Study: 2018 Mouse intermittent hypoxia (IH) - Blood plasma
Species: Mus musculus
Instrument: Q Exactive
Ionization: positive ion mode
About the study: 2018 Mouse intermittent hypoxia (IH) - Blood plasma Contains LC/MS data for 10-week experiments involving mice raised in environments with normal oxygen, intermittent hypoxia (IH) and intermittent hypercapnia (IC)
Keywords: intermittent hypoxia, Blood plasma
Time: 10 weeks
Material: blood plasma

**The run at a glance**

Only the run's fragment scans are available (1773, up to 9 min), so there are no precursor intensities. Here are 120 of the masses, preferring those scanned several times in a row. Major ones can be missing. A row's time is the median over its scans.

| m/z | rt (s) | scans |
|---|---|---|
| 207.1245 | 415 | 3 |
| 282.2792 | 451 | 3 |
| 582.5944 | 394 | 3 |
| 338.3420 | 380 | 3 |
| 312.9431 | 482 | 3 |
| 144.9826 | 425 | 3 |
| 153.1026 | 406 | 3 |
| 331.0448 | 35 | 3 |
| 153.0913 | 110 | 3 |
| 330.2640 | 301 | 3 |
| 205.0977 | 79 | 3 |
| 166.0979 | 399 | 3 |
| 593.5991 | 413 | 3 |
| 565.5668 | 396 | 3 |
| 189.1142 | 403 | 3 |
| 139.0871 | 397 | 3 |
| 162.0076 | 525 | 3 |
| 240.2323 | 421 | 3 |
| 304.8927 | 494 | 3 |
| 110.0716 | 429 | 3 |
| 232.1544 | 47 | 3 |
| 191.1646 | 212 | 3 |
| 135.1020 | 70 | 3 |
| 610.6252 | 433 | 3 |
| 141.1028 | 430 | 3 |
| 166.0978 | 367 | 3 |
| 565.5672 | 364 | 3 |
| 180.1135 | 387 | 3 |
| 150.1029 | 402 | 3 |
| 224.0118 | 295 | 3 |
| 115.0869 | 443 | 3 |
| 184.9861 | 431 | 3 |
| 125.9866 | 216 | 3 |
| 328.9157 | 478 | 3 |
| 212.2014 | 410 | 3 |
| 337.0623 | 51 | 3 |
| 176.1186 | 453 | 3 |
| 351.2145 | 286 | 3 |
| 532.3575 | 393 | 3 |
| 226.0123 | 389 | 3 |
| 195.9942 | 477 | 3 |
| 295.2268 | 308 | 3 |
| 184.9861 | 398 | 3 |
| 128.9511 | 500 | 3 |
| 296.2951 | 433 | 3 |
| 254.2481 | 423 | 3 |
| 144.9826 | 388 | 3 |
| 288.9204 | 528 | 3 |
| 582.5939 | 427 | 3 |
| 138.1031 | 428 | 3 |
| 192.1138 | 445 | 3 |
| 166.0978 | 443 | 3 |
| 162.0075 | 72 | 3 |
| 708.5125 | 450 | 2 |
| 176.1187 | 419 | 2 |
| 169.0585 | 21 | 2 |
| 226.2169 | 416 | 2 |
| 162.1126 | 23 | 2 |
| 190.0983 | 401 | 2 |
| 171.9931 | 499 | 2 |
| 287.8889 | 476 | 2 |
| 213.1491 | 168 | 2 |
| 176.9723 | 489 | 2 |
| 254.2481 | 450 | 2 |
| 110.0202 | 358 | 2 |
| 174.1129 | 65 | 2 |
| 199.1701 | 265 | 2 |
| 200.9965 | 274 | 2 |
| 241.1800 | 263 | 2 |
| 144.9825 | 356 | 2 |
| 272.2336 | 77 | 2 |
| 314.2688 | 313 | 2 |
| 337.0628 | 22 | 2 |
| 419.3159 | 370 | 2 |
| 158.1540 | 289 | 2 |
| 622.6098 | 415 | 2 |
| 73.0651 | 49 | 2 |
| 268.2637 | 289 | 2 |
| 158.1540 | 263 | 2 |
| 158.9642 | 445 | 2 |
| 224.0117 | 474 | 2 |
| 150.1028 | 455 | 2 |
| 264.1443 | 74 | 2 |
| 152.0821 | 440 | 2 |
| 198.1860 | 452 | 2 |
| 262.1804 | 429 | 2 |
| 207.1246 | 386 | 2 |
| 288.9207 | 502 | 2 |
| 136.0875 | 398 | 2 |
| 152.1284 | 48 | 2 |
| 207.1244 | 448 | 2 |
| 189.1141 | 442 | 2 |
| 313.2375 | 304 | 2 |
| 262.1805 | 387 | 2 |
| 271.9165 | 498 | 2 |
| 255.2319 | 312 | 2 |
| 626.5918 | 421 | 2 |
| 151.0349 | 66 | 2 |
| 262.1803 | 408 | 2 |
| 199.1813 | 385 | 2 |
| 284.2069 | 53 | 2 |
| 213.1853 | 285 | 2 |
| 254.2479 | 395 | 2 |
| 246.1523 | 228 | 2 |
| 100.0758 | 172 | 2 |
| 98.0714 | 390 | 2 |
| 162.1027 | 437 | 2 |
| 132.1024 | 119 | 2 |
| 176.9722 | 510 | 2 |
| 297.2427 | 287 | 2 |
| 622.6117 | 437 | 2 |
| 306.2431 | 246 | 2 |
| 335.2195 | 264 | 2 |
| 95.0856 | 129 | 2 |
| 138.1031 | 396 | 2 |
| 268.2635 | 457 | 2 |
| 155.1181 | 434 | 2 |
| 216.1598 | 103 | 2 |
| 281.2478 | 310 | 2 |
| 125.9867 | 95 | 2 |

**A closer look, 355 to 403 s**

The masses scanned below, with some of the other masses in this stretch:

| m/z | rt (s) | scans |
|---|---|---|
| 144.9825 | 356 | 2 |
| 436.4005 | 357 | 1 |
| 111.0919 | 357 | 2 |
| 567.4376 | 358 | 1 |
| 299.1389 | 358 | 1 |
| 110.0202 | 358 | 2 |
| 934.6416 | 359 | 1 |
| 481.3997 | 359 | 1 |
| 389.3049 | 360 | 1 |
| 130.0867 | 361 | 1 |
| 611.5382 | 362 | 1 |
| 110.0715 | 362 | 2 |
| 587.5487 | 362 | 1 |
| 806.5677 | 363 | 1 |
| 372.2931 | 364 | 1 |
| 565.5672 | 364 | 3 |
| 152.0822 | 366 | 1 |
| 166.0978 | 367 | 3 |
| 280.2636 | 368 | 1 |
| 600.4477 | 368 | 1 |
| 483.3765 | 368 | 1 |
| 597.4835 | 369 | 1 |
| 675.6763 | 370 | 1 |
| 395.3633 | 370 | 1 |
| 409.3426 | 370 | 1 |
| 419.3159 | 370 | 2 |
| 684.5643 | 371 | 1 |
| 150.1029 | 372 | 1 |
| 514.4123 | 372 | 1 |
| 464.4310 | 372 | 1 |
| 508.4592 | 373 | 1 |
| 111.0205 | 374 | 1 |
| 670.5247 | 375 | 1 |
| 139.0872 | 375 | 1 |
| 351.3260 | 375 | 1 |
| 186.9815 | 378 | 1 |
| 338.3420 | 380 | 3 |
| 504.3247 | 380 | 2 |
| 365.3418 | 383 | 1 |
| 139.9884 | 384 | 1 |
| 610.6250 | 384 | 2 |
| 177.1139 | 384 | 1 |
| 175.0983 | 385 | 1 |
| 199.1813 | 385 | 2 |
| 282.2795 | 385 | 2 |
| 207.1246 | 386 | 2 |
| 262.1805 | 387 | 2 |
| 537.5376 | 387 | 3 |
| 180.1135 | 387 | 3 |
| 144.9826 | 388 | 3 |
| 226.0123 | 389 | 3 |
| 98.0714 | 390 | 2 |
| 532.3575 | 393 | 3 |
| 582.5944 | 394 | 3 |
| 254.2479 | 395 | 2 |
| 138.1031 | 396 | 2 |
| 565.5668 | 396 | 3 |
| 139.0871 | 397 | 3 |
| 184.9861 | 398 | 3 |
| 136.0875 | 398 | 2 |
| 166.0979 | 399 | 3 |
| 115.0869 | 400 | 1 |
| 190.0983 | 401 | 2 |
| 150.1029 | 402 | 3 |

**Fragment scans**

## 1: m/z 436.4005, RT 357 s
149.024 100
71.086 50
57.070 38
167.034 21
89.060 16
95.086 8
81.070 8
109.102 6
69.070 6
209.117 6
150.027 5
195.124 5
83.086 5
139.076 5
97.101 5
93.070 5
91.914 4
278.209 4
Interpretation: Best ion formula, uncertain: C24H54NO5+. The call may need more than this one scan.

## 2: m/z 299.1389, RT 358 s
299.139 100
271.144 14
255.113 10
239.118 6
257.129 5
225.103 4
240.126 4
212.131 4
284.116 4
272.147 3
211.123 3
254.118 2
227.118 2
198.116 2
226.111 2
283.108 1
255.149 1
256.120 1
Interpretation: Formula only (level 4): ion C17H19N2O3+; adduct uncertain.
Peaks: 299.139 precursor; 284.116 C16H16N2O3+•; 283.108 C16H15N2O3+ (loss of CH4); 271.144 C16H19N2O2+ (loss of CO); 257.129 C15H17N2O2+ (loss of C2H2O); 255.149 C16H19N2O+ (loss of CO2); 255.113 C15H15N2O2+ (loss of C2H4O); 254.118 C16H16NO2+ (loss of CH3NO); 240.126 C15H16N2O+•; 239.118 C15H15N2O+ (loss of C2H4O2); 227.118 C14H15N2O+ (loss of C3H4O2); 226.111 C14H14N2O+•; 225.103 C14H13N2O+ (loss of C3H6O2); 212.131 C14H16N2+•; 211.123 C14H15N2+ (loss of C3H4O3); 198.116 C13H14N2+•

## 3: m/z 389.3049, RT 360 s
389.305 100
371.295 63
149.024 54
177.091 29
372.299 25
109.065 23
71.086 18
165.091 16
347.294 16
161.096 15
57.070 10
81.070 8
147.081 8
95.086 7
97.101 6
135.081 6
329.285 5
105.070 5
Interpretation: The ion is C25H41O3+.
Peaks: 389.305 precursor; 371.295 C25H39O2+ (loss of H2O); 347.294 C23H39O2+ (loss of C2H2O); 329.285 C23H37O+ (loss of C2H4O2); 177.091 C11H13O2+; 165.091 C10H13O2+; 161.096 C11H13O+; 149.024 C8H5O3+; 147.081 C10H11O+; 135.081 C9H11O+; 109.065 C7H9O+; 105.070 C8H9+; 97.101 C7H13+; 95.086 C7H11+; 81.070 C6H9+; 71.086 C5H11+; 57.070 C4H9+

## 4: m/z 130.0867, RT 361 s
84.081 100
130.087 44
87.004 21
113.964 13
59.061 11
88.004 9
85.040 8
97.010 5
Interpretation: Likely formula C6H11NO2 ([M+H]+, ion C6H12NO2+). Likely class: Carboxylic acids and derivatives.
Peaks: 130.087 precursor; 84.081 C5H10N+ (loss of CH2O2)
Chance of each structure for C6H11NO2 [M+H]+: 0.29 Pipecolic acid, O=C(O)C1CCCCN1; 0.71 none of these

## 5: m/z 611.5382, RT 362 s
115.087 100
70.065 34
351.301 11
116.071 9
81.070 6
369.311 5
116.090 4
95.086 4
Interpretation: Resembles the [M+H]+ spectrum of a known compound (CCCCCCCCCCCCCCC(=O)OC(CCCCCCC)CCCCCCC(=O)NC(CCCN)C(=O)O, m/z 597.5201); the precursor differs by +CH2. Likely C36H70N2O5, observed as [M+H]+. The link is tentative.
Peaks: 369.311 C21H41N2O3+; 351.301 C21H39N2O2+; 116.071 C5H10NO2+; 115.087 C5H11N2O+; 70.065 C4H8N+

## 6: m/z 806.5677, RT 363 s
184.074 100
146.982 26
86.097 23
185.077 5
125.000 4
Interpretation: Lipid PC 38:6 (C46H80NO8P, [M+H]+); chains and positions are not fixed.
Peaks: 184.074 C5H15NO4P+; 125.000 C2H6O4P+; 86.097 C5H12N+

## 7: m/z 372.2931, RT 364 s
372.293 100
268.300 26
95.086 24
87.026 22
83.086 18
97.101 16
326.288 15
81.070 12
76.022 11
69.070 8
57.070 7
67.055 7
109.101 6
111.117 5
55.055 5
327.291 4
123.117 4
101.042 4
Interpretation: Likely formula C21H41NO2S ([M+H]+, ion C21H42NO2S+). Likely class: Carboxylic acids and derivatives.
Peaks: 372.293 precursor; 326.288 C20H40NS+ (loss of CH2O2); 268.300 C18H38N+ (loss of C3H4O2S); 123.117 C9H15+; 111.117 C8H15+; 109.101 C8H13+; 101.042 C5H9S+; 97.101 C7H13+; 95.086 C7H11+; 87.026 C4H7S+; 83.086 C6H11+; 81.070 C6H9+; 76.022 C2H6NS+; 69.070 C5H9+; 67.055 C5H7+; 57.070 C4H9+; 55.055 C4H7+
Chance of each structure for C21H41NO2S [M+H]+: 0.20 CCCCCCCCCCCCCCCCCC1NC(C(=O)O)CS1 (in silico); 0.80 none of these

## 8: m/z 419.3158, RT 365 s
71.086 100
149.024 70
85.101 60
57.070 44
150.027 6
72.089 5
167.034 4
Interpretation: The ion is best explained as C26H43O4+.
Peaks: 167.034 C8H7O4+; 149.024 C8H5O3+; 85.101 C6H13+; 71.086 C5H11+; 57.070 C4H9+

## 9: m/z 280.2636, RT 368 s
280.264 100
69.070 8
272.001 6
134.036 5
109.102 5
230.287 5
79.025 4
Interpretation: Best ion formula, uncertain: C18H34NO+.

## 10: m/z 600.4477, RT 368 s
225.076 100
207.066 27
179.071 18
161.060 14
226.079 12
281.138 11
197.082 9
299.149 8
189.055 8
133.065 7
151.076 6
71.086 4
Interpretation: Likely formula C33H58O8 ([M+NH4]+, ion C33H62NO8+). Likely class: Carboxylic acids and derivatives.
Peaks: 299.149 C15H23O6+; 281.138 C15H21O5+; 225.076 C11H13O5+; 207.066 C11H11O4+; 197.082 C10H13O4+; 189.055 C11H9O3+; 179.071 C10H11O3+; 161.060 C10H9O2+; 151.076 C9H11O2+; 133.065 C9H9O+; 71.086 C5H11+

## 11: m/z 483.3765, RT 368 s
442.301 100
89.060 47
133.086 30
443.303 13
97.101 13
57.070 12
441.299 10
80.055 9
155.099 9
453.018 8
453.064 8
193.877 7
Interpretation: Low-mass fragments fit 133.086 C6H13O3+, 97.101 C7H13+, 89.060 C4H9O2+, 57.070 C4H9+.

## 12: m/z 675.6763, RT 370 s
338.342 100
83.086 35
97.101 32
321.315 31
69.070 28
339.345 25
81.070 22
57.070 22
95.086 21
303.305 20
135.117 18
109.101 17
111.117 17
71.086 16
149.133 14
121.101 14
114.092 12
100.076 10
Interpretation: The ion is C44H87N2O2+. Likely class: Fatty Acyls.
Peaks: 338.342 C22H44NO+; 321.315 C22H41O+; 303.305 C22H39+; 149.133 C11H17+; 135.117 C10H15+; 121.101 C9H13+; 114.092 C6H12NO+; 111.117 C8H15+; 109.101 C8H13+; 100.076 C5H10NO+; 97.101 C7H13+; 95.086 C7H11+; 83.086 C6H11+; 81.070 C6H9+; 71.086 C5H11+; 69.070 C5H9+; 57.070 C4H9+

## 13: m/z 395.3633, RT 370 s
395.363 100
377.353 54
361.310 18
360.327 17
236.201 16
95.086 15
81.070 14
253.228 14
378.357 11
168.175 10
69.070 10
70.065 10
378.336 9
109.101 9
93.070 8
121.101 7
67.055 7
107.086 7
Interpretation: The ion is C24H47N2O2+.
Peaks: 395.363 precursor; 378.336 C24H44NO2+ (loss of NH3); 377.353 C24H45N2O+ (loss of H2O); 360.327 C24H42NO+ (loss of H2O + NH3); 253.228 C15H29N2O+ (loss of C9H18O); 236.201 C15H26NO+ (loss of C9H21NO); 168.175 C11H22N+; 121.101 C9H13+; 109.101 C8H13+; 107.086 C8H11+; 95.086 C7H11+; 93.070 C7H9+; 81.070 C6H9+; 70.065 C4H8N+; 69.070 C5H9+; 67.055 C5H7+

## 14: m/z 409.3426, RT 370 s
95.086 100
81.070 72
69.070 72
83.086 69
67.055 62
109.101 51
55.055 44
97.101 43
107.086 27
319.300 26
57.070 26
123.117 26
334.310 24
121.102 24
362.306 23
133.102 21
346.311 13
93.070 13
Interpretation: The ion is C24H45N2O3+.
Peaks: 362.306 C23H40NO2+ (loss of CH5NO); 346.311 C23H40NO+ (loss of CH5NO2); 334.310 C22H40NO+ (loss of C2H5NO2); 319.300 C22H39O+ (loss of C2H6N2O2); 133.102 C10H13+; 123.117 C9H15+; 121.102 C9H13+; 109.101 C8H13+; 107.086 C8H11+; 97.101 C7H13+; 95.086 C7H11+; 93.070 C7H9+; 83.086 C6H11+; 81.070 C6H9+; 69.070 C5H9+; 67.055 C5H7+; 57.070 C4H9+; 55.055 C4H7+

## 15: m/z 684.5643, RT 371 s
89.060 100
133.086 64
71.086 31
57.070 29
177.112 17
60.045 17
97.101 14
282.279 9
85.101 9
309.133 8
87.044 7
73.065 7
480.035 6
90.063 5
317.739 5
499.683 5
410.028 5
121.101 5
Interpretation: Tentatively CCCCCCCCCCCCCCCCCCOCCOCCOCCOCCOCCOCCOCCOCCOCCO or a related isomer (C36H74O10, [M+NH4]+). Likely class: Organooxygen compounds.
Peaks: 282.279 C18H36NO+; 121.101 C9H13+; 97.101 C7H13+; 87.044 C4H7O2+; 85.101 C6H13+; 73.065 C4H9O+; 71.086 C5H11+; 57.070 C4H9+

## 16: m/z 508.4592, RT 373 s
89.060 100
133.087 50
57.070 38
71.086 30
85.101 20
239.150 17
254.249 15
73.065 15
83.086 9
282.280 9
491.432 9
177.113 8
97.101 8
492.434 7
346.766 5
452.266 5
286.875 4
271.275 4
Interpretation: Likely formula C28H58O6 ([M+NH4]+, ion C28H62NO6+). Likely class: Organooxygen compounds.
Peaks: 491.432 C28H59O6+ (loss of NH3); 254.249 C16H32NO+; 239.150 C10H23O6+; 97.101 C7H13+; 85.101 C6H13+; 83.086 C6H11+; 73.065 C4H9O+; 71.086 C5H11+; 57.070 C4H9+
Chance of each structure for C28H58O6 [M+NH4]+: 0.49 2-[2-[2-[2-(2-octadecoxyethoxy)ethoxy]ethoxy]ethoxy]ethanol, CCCCCCCCCCCCCCCCCCOCCOCCOCCOCCOCCO; 0.51 none of these

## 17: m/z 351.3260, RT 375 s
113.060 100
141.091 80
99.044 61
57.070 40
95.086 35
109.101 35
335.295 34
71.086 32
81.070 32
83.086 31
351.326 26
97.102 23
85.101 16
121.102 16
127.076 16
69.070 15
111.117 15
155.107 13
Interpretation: Best ion formula, uncertain: C23H43O2+.
Peaks: 351.326 precursor; 335.295 C22H39O2+ (loss of CH4); 155.107 C9H15O2+ (loss of C14H28); 141.091 C8H13O2+; 127.076 C7H11O2+; 121.102 C9H13+; 113.060 C6H9O2+; 111.117 C8H15+; 109.101 C8H13+; 99.044 C5H7O2+; 97.102 C7H13+; 95.086 C7H11+; 85.101 C6H13+; 83.086 C6H11+; 81.070 C6H9+; 71.086 C5H11+; 69.070 C5H9+; 57.070 C4H9+

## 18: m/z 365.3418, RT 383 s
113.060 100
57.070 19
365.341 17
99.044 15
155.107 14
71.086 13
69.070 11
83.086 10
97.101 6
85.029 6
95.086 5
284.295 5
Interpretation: The ion is C24H45O2+.
Peaks: 365.341 precursor; 155.107 C9H15O2+; 113.060 C6H9O2+; 99.044 C5H7O2+; 97.101 C7H13+; 95.086 C7H11+; 85.029 C4H5O2+; 83.086 C6H11+; 71.086 C5H11+; 69.070 C5H9+; 57.070 C4H9+

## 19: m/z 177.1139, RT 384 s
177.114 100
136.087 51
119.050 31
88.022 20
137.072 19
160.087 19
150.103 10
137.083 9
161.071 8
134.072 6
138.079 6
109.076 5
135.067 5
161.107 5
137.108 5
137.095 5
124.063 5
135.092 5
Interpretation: Best ion formula, uncertain: C9H13N4+.
Peaks: 177.114 precursor; 160.087 C9H10N3+ (loss of NH3); 150.103 C8H12N3+ (loss of HCN); 137.108 C8H13N2+ (loss of CN2); 137.083 C6H9N4+ (loss of C3H4); 136.087 C7H10N3+ (loss of C2H3N); 135.092 C8H11N2+ (loss of CH2N2); 135.067 C6H7N4+ (loss of C3H6); 134.072 C7H8N3+ (loss of C2H5N); 109.076 C6H9N2+ (loss of C3H4N2)

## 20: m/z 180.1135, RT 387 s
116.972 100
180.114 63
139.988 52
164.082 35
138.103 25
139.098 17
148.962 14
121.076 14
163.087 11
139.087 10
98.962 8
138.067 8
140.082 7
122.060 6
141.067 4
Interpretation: Best ion formula, uncertain: C9H14N3O+. Another ion of the same compound would help confirm this. Some main peaks are unassigned, so the spectrum may be mixed.

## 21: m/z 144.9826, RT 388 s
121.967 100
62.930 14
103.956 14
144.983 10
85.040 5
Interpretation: Reads as inorganic or metal-containing ion.

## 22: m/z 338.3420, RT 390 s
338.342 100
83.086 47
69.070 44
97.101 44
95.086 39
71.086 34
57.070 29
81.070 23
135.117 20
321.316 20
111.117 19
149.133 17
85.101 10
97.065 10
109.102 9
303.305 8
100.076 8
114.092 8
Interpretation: Likely formula C22H43NO ([M+H]+, ion C22H44NO+). Likely class: Fatty Acyls.
Peaks: 338.342 precursor; 321.316 C22H41O+ (loss of NH3); 303.305 C22H39+ (loss of H2O + NH3); 149.133 C11H17+; 135.117 C10H15+; 114.092 C6H12NO+; 111.117 C8H15+; 109.102 C8H13+; 100.076 C5H10NO+; 97.101 C7H13+; 97.065 C6H9O+; 95.086 C7H11+; 85.101 C6H13+; 83.086 C6H11+; 81.070 C6H9+; 71.086 C5H11+; 69.070 C5H9+; 57.070 C4H9+

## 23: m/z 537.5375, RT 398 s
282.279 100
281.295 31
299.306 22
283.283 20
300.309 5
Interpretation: Tentatively N-[2-(hexadecanoylamino)ethyl]hexadecanamide, CCCCCCCCCCCCCCCC(=O)NCCNC(=O)CCCCCCCCCCCCCCC or a related isomer (C34H68N2O2, [M+H]+). Likely class: Fatty Acyls.
Peaks: 299.306 C18H39N2O+; 282.279 C18H36NO+; 281.295 C18H37N2+

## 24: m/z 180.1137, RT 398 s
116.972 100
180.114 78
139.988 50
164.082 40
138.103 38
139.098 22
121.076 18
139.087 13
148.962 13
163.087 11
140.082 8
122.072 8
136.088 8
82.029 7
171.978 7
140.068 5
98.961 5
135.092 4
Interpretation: Best ion formula, uncertain: C9H14N3O+. Another ion of the same compound would help confirm this.

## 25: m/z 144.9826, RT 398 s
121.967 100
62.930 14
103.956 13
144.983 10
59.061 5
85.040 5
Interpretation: Reads as inorganic or metal-containing ion.

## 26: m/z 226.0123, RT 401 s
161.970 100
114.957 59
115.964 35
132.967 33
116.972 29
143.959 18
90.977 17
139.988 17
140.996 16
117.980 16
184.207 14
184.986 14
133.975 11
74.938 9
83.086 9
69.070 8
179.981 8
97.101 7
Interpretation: Reads as inorganic or metal-containing ion.

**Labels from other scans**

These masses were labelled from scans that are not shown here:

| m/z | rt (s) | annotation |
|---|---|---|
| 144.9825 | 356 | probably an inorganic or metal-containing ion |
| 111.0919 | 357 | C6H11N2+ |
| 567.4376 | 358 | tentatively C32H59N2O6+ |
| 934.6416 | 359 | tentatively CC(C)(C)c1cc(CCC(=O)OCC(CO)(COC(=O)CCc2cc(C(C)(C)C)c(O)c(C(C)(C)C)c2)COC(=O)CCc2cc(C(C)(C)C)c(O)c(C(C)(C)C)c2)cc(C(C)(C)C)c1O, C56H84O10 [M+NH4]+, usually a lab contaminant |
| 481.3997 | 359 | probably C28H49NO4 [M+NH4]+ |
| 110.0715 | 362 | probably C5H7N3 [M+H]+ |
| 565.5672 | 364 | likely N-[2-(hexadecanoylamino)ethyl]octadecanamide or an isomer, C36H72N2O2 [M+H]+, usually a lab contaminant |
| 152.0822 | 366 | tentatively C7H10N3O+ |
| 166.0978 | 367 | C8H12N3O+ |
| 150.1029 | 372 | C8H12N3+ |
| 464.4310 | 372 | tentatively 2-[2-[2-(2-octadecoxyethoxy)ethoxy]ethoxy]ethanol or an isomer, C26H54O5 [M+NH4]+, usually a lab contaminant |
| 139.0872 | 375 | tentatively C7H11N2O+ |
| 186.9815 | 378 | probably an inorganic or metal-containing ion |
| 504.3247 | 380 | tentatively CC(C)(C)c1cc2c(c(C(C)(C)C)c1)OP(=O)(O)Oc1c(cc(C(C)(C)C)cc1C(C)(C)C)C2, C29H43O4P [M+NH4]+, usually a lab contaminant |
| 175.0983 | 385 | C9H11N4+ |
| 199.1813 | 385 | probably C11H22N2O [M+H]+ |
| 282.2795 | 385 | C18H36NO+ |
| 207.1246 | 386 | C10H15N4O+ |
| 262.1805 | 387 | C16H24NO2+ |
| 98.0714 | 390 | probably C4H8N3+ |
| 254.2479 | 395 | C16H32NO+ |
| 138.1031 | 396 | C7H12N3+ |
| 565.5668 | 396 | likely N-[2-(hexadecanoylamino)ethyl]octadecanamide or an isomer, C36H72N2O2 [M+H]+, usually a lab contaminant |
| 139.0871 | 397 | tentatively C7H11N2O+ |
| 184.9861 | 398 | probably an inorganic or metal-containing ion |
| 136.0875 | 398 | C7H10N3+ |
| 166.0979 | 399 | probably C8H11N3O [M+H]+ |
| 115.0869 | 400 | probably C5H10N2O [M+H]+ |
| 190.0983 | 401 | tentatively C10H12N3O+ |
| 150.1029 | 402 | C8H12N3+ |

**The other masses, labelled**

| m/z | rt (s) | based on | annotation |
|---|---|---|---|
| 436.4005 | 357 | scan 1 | tentatively C24H54NO5+ |
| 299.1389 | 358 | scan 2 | C17H19N2O3+ |
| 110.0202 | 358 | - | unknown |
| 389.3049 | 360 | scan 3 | C25H41O3+ |
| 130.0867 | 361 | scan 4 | probably C6H11NO2 [M+H]+ |
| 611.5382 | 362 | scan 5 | probably C36H70N2O5 [M+H]+ |
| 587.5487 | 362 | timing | probably [M+Na]+ of the molecule that gives 565.5672 (likely N-[2-(hexadecanoylamino)ethyl]octadecanamide or an isomer), usually a lab contaminant |
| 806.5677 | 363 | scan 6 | PC 38:6, C46H80NO8P [M+H]+ |
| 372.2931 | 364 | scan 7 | probably C21H41NO2S [M+H]+ |
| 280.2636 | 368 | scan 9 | tentatively C18H34NO+ |
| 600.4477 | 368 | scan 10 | probably C33H58O8 [M+NH4]+ |
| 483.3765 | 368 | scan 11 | unknown |
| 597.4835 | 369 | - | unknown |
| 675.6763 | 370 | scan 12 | C44H87N2O2+ |
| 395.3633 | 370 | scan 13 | C24H47N2O2+ |
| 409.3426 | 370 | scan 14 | C24H45N2O3+ |
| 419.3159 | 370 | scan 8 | C26H43O4+ |
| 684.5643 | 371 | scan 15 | tentatively CCCCCCCCCCCCCCCCCCOCCOCCOCCOCCOCCOCCOCCOCCOCCO or an isomer, C36H74O10 [M+NH4]+, usually a lab contaminant |
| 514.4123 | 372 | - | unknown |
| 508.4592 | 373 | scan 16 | probably C28H58O6 [M+NH4]+ |
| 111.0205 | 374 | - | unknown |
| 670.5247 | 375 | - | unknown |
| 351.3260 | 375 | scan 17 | tentatively C23H43O2+ |
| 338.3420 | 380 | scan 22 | probably C22H43NO [M+H]+ |
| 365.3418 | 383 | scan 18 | C24H45O2+ |
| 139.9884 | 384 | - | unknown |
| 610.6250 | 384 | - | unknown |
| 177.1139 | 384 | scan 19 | tentatively C9H13N4+ |
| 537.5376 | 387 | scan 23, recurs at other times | tentatively N-[2-(hexadecanoylamino)ethyl]hexadecanamide or an isomer, C34H68N2O2 [M+H]+, usually a lab contaminant (perhaps background, or a peak's tail) |
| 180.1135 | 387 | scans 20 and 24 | tentatively C9H14N3O+ (the spectrum may be mixed) |
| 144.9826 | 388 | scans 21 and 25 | probably an inorganic or metal-containing ion |
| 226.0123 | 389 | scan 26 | probably an inorganic or metal-containing ion |
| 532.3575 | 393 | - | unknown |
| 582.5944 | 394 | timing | probably [M+NH4]+ of the molecule that gives 565.5668 (likely N-[2-(hexadecanoylamino)ethyl]octadecanamide or an isomer), usually a lab contaminant |

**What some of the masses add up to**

- At 364 s, 2 masses probably come from one molecule, likely N-[2-(hexadecanoylamino)ethyl]octadecanamide or an isomer (C36H72N2O2), usually a lab contaminant: 565.5672 [M+H]+ and 587.5487 [M+Na]+.
- At 396 s, 2 masses probably come from one molecule, likely N-[2-(hexadecanoylamino)ethyl]octadecanamide or an isomer (C36H72N2O2), usually a lab contaminant: 565.5668 [M+H]+ and 582.5944 [M+NH4]+.